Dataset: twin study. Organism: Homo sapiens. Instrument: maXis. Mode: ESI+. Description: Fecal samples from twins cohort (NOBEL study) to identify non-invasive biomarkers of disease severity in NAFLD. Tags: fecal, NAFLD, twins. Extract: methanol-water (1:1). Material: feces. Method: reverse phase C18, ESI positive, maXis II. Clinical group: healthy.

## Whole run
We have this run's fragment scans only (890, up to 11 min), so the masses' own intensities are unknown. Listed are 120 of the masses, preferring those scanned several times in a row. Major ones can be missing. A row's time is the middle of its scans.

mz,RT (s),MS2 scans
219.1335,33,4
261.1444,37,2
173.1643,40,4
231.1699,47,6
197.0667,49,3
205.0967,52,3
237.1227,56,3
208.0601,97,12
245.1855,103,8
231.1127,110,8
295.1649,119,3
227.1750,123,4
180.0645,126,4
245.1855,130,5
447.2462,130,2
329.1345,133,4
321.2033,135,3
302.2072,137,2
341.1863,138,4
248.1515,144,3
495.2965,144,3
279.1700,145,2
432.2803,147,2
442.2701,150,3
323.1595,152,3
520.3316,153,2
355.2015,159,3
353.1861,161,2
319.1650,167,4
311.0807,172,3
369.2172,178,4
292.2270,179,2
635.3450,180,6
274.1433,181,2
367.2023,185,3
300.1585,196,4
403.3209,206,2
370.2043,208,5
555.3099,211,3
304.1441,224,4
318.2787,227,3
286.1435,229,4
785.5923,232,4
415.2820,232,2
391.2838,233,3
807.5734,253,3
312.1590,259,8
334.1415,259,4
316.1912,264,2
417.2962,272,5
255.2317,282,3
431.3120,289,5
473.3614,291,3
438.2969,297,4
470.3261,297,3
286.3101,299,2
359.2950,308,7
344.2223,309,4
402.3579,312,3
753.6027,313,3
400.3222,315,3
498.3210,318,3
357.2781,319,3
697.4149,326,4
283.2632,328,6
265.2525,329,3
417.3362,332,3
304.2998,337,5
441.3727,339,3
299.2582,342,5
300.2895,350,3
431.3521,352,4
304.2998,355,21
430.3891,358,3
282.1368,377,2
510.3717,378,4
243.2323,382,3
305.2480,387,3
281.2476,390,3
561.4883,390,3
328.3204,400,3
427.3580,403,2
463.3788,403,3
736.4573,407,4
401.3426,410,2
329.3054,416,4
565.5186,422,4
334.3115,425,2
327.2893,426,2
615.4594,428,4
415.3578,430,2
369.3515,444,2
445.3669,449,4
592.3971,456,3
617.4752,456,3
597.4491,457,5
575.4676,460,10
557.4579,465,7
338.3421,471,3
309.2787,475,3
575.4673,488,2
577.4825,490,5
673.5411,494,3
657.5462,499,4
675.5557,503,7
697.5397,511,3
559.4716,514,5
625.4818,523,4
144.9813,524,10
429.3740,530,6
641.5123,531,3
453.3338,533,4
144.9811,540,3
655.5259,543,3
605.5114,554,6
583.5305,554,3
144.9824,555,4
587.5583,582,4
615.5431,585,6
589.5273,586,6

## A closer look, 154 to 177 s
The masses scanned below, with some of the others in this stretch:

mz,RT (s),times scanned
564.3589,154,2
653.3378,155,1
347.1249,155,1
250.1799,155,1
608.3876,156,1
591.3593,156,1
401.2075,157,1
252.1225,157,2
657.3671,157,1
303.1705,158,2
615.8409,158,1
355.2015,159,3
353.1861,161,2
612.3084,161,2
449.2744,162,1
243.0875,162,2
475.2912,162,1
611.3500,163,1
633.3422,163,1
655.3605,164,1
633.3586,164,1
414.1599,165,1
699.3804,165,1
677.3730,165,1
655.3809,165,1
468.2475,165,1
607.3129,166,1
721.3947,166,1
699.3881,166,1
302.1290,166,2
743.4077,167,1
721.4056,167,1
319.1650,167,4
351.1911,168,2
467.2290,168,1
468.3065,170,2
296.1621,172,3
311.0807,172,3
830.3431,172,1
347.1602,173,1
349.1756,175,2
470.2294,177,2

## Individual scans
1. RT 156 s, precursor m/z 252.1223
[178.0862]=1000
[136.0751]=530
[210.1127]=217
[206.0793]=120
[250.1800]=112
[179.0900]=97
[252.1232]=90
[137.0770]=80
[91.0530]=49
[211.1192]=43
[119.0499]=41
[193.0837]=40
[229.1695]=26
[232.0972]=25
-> C13H17NO4, [M+H]+, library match (level 2). SMILES CCOC(=O)C(Cc1ccc(O)cc1)NC(C)=O A positional isomer or stereoisomer could give the same spectrum.
Peak assignments: 252.1232 = C13H18NO4+ (precursor); 210.1127 = C11H16NO3+; 206.0793 = C11H12NO3+; 178.0862 = C10H12NO2+ (*C(Cc1ccc(O)cc1)NC(C)=O); 136.0751 = C8H10NO+ tyrosine immonium

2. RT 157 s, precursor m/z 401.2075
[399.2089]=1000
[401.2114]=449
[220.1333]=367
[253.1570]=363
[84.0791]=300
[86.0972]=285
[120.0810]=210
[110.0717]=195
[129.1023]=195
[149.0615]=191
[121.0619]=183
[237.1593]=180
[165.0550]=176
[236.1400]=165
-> Composition C22H29N2O5+; not identified further. This scan alone may not settle the call.

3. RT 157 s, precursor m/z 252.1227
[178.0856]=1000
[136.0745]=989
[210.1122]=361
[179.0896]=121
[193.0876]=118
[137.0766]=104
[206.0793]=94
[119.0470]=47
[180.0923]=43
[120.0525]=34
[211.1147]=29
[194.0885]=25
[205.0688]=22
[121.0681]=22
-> Likely formula C13H17NO4 ([M+H]+, ion C13H18NO4+). This scan alone may not settle the call. (p = 0.85).
Peak assignments: 210.1122 = C11H16NO3+; 206.0793 = C11H12NO3+; 178.0856 = C10H12NO2+; 136.0745 = C8H10NO+
Chance of each structure for C13H17NO4 [M+H]+: Tyr-C4:0, CCCC(=O)NC(Cc1ccc(O)cc1)C(=O)O: 0.20; CC(C)C(=O)NC(Cc1ccc(O)cc1)C(=O)O: 0.06; other: 0.74

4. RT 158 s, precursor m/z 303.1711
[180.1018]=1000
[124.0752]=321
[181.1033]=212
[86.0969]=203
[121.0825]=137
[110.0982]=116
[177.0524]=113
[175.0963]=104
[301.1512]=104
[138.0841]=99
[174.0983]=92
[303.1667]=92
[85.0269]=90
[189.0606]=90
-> Likely formula C17H22N2O3 ([M+H]+, ion C17H23N2O3+). This scan alone may not settle the call. (p = 0.78).
Peak assignments: 303.1667 = C17H23N2O3+ (precursor); 180.1018 = C10H14NO2+; 124.0752 = C7H10NO+; 86.0969 = C5H12N+

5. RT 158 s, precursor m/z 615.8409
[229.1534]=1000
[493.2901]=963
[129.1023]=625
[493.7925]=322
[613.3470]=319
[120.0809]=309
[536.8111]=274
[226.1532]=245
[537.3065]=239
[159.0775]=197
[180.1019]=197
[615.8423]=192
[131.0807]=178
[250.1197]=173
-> Small ions: 131.0807 C5H11N2O2+, 129.1023 C6H13N2O+, 120.0809 C8H10N+. Commonly read as 120.0809 (phenylalanine immonium), though other structures fit. Formula: undetermined. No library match.

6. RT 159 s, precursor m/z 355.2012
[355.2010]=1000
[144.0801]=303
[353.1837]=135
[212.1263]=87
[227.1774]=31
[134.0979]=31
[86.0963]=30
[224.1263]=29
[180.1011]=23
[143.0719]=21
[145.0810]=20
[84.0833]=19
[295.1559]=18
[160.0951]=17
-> Composition C21H27N2O3+; not identified further. (p = 1.00).
Peak assignments: 355.2010 = C21H27N2O3+ (precursor); 227.1774 = C17H23+; 224.1263 = C12H18NO3+; 212.1263 = C11H18NO3+; 180.1011 = C10H14NO2+; 144.0801 = C10H10N+; 86.0963 = C5H12N+

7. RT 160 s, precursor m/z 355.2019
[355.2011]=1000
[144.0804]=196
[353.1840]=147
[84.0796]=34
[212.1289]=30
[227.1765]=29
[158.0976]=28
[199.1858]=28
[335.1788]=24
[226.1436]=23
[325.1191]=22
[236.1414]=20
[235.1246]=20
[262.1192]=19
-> Best ion formula, uncertain: C21H27N2O3+. (p = 0.84).
Peak assignments: 355.2011 = C21H27N2O3+ (precursor); 236.1414 = C17H18N+; 226.1436 = C12H20NO3+; 212.1289 = C14H16N2+•; 144.0804 = C10H10N+; 84.0796 = C5H10N+

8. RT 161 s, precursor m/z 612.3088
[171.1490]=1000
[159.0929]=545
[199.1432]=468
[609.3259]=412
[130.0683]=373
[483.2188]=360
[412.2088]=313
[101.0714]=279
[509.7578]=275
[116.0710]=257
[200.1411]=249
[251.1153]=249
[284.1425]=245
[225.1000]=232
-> Small ions: 171.1490 C9H19N2O+, 101.0714 C4H9N2O+. Formula: undetermined. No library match.

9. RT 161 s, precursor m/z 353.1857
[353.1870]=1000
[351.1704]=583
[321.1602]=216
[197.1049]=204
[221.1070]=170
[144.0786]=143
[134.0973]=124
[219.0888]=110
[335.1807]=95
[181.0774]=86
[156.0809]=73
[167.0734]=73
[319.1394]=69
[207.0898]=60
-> Small ions: 156.0809 C11H10N+. Formula: undetermined. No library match.

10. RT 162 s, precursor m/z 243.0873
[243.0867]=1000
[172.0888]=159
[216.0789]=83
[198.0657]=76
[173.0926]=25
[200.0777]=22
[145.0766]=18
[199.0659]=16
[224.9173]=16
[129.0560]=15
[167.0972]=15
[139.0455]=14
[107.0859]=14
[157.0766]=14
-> Composition C12H11N4O2+; not identified further. This scan alone may not settle the call.

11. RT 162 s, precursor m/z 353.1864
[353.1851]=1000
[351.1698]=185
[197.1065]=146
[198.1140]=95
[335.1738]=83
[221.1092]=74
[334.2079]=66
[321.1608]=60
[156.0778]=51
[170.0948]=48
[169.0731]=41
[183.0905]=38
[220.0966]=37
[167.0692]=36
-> Composition C21H25N2O3+; not identified further. This scan alone may not settle the call.

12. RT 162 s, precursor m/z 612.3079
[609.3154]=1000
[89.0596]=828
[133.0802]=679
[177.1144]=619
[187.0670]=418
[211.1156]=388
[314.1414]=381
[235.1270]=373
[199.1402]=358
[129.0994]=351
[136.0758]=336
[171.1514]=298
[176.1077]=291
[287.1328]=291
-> Small ions: 136.0758 C8H10NO+, 89.0596 C4H9O2+. Commonly read as 136.0758 (tyrosine immonium), 89.0596 (polyethylene glycol unit), though other structures fit. Formula: undetermined. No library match.

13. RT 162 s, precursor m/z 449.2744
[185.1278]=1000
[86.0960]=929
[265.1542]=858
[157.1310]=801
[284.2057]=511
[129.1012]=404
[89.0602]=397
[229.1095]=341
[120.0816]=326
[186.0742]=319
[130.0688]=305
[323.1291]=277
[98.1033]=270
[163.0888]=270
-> Best ion formula, uncertain: C23H37N4O5+. (p = 0.53).
Peak assignments: 265.1542 = C14H21N2O3+; 229.1095 = C14H15NO2+•; 186.0742 = C6H10N4O3+•; 185.1278 = C9H17N2O2+; 129.1012 = C6H13N2O+; 86.0960 = C5H12N+

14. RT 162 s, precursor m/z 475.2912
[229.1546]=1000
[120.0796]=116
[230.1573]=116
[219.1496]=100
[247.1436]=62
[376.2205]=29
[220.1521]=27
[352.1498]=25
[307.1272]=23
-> Composition C25H39N4O5+; not identified further. (p = 1.00).
Peak assignments: 247.1436 = C14H19N2O2+; 229.1546 = C11H21N2O3+; 120.0796 = C8H10N+

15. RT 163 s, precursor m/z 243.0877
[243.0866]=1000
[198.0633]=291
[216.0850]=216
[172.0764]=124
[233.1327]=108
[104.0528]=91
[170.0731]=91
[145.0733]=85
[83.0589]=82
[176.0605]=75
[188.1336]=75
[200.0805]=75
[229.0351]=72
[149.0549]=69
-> Best ion formula, uncertain: C12H11N4O2+.

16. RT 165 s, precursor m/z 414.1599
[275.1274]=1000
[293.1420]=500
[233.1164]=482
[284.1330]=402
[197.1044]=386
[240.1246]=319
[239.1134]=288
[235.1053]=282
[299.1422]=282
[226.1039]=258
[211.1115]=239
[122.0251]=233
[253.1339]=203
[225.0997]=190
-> Formula: undetermined. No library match.

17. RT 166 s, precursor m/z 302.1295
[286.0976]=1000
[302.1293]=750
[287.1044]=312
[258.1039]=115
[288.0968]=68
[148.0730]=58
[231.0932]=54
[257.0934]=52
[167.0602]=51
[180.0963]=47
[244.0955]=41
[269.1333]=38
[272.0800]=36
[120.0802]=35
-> Best ion formula, uncertain: C19H16N3O+. (p = 0.58).
Peak assignments: 302.1293 = C19H16N3O+ (precursor); 287.1044 = C18H13N3O+•; 286.0976 = C18H12N3O+; 167.0602 = C11H7N2+

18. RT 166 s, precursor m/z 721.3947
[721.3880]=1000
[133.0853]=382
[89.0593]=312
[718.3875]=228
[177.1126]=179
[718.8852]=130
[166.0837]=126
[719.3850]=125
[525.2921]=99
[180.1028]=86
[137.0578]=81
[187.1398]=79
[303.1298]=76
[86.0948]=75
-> Small ions: 89.0593 C4H9O2+. Commonly read as 89.0593 (polyethylene glycol unit), though other structures fit. Formula: undetermined. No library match.

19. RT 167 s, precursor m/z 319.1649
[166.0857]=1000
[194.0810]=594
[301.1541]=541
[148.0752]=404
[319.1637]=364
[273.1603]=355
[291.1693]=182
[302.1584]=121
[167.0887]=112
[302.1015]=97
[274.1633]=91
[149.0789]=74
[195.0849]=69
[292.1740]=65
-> Likely formula C17H22N2O4 ([M+H]+, ion C17H23N2O4+). (p = 0.95).
Peak assignments: 319.1637 = C17H23N2O4+ (precursor); 301.1541 = C17H21N2O3+; 291.1693 = C16H23N2O3+; 194.0810 = C10H12NO3+; 166.0857 = C9H12NO2+; 148.0752 = C9H10NO+

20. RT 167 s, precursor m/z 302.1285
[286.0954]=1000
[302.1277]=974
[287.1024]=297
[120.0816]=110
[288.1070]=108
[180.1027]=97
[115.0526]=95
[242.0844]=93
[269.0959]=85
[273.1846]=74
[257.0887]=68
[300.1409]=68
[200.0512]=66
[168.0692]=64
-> Best ion formula, uncertain: C19H16N3O+. (p = 0.74).
Peak assignments: 302.1277 = C19H16N3O+ (precursor); 286.0954 = C18H12N3O+

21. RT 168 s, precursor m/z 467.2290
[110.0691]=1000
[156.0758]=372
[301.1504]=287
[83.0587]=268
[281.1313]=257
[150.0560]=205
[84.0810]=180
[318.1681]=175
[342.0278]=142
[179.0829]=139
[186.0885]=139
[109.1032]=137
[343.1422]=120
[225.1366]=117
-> Small ions: 156.0758 C6H10N3O2+, 84.0810 C5H10N+. Commonly read as 84.0810 (lysine or pipecolate immonium), though other structures fit. Formula: undetermined. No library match.

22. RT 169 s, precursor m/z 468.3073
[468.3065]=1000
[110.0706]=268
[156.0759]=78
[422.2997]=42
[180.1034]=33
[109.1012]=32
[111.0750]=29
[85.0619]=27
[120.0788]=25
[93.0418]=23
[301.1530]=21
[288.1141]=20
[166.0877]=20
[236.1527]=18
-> Best ion formula, uncertain: C24H42N3O6+. (p = 0.57).
Peak assignments: 468.3065 = C24H42N3O6+ (precursor); 422.2997 = C23H40N3O4+; 156.0759 = C6H10N3O2+; 110.0706 = C5H8N3+; 109.1012 = C8H13+

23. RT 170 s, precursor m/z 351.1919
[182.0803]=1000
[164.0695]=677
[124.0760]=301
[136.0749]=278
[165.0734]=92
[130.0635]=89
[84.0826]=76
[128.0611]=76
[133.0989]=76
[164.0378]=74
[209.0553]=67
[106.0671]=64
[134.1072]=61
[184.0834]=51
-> Best ion formula, uncertain: C18H27N2O5+. (p = 0.53).
Peak assignments: 209.0553 = C9H9N2O4+; 182.0803 = C9H12NO3+; 164.0695 = C9H10NO2+; 136.0749 = C8H10NO+; 124.0760 = C7H10NO+

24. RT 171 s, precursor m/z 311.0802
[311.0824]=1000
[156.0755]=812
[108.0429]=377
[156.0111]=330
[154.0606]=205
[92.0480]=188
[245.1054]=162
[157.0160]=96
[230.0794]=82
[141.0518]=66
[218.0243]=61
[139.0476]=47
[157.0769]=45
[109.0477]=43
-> Sulfadoxine, C12H14N4O4S, [M+H]+, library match (level 2). SMILES c1(NS(=O)(=O)c2ccc(N)cc2)ncnc(OC)c1OC Could also be Sulfadimethoxine (COc1cc(NS(=O)(=O)c2ccc(N)cc2)nc(OC)n1). Class: Benzene and substituted derivatives.
Peak assignments: 311.0824 = C12H15N4O4S+ (precursor); 230.0794 = C11H10N4O2+•; 156.0755 = C6H10N3O2+; 156.0111 = C6H6NO2S+; 154.0606 = C6H8N3O2+; 108.0429 = C4H4N4+•

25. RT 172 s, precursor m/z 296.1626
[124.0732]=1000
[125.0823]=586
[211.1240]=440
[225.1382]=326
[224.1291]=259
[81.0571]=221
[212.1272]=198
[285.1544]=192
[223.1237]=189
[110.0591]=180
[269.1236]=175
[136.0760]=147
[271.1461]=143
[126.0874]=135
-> Formula: undetermined. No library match.

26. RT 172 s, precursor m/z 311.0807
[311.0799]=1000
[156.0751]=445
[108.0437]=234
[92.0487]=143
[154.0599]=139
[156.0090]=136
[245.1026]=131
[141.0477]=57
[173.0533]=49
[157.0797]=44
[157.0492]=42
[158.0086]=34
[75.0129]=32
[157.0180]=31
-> [M+H]+ of C12H14N4O4S; best candidate, uncertain: Sulfadimethoxine, COc1cc(NS(=O)(=O)c2ccc(N)cc2)nc(OC)n1. (p = 0.58). Class: Benzene and substituted derivatives.
Peak assignments: 311.0799 = C12H15N4O4S+ (precursor); 245.1026 = C12H13N4O2+; 157.0180 = C4H5N4OS+; 156.0090 = C4H4N4OS+•; 154.0599 = C6H8N3O2+; 141.0477 = C6H9N2S+; 108.0437 = C6H6NO+; 92.0487 = C6H6N+
Chance of each structure for C12H14N4O4S [M+H]+: Sulfadimethoxine, COc1cc(NS(=O)(=O)c2ccc(N)cc2)nc(OC)n1: 0.58; Sulfadoxine, COc1ncnc(NS(=O)(=O)c2ccc(N)cc2)c1OC: 0.16; sulphamoprine, COc1cc(OC)nc(NS(=O)(=O)c2ccc(N)cc2)n1: 0.14; other: 0.12

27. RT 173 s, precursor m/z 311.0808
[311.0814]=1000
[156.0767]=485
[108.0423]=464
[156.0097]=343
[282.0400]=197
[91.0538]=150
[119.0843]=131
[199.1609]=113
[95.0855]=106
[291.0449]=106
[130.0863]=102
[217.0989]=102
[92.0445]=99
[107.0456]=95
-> [M+H]+ of C12H14N4O4S; best candidate, uncertain: Sulfadimethoxine, COc1cc(NS(=O)(=O)c2ccc(N)cc2)nc(OC)n1. (p = 0.56). Class: Benzene and substituted derivatives.
Peak assignments: 311.0814 = C12H15N4O4S+ (precursor); 282.0400 = C10H10N4O4S+•; 156.0767 = C6H10N3O2+; 156.0097 = C4H4N4OS+•; 130.0863 = C6H12NO2+; 119.0843 = C9H11+; 108.0423 = C4H4N4+•; 107.0456 = C2H7N2O3+; 95.0855 = C7H11+; 91.0538 = C7H7+
Chance of each structure for C12H14N4O4S [M+H]+: Sulfadimethoxine, COc1cc(NS(=O)(=O)c2ccc(N)cc2)nc(OC)n1: 0.56; Sulfadoxine, COc1ncnc(NS(=O)(=O)c2ccc(N)cc2)c1OC: 0.11; sulphamoprine, COc1cc(OC)nc(NS(=O)(=O)c2ccc(N)cc2)n1: 0.07; COc1cc(NS(=O)(=O)c2ccc(N)cc2)nc(CO)n1 (in silico): 0.03; other: 0.23

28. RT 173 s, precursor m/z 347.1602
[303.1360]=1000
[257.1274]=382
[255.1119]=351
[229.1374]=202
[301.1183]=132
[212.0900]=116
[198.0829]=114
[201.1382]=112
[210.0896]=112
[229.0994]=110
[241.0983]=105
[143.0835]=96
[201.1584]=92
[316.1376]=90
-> Neutral losses: C2H6O to 301.1183. Formula: undetermined. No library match.

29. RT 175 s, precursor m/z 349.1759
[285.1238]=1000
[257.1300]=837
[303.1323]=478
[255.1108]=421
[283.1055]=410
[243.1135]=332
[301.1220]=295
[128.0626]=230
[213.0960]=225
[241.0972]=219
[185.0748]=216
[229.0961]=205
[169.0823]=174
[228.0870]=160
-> Best ion formula, uncertain: C18H25N2O5+. This scan alone may not settle the call.

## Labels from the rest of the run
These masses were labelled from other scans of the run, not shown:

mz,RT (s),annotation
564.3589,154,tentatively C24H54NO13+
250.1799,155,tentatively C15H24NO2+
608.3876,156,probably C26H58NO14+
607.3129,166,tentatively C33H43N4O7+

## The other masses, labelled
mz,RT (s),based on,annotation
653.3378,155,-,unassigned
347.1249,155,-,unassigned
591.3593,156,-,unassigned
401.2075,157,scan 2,probably C22H29N2O5+
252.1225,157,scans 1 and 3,"putatively CCOC(=O)C(Cc1ccc(O)cc1)NC(C)=O, C13H17NO4 [M+H]+"
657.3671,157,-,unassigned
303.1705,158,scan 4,probably C17H22N2O3 [M+H]+
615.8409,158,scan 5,unassigned
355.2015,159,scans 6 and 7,C21H27N2O3+
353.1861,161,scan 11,probably C21H25N2O3+
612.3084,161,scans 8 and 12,unassigned
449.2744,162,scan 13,tentatively C23H37N4O5+
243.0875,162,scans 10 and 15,probably C12H11N4O2+
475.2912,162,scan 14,C25H39N4O5+
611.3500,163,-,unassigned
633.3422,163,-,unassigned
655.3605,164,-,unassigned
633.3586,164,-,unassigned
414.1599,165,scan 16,unassigned
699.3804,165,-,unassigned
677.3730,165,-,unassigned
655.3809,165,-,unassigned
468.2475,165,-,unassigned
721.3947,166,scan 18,unassigned
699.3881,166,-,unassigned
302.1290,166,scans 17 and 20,tentatively C19H16N3O+
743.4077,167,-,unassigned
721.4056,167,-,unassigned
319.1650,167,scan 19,probably C17H22N2O4 [M+H]+
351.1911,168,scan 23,tentatively C18H27N2O5+
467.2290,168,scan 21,unassigned
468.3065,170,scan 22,tentatively C24H42N3O6+
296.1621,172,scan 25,unassigned
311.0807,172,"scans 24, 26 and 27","putatively Sulfadoxine or an isomer, C12H14N4O4S [M+H]+, often an added standard"
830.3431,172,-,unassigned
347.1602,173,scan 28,unassigned
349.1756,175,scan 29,tentatively C18H25N2O5+
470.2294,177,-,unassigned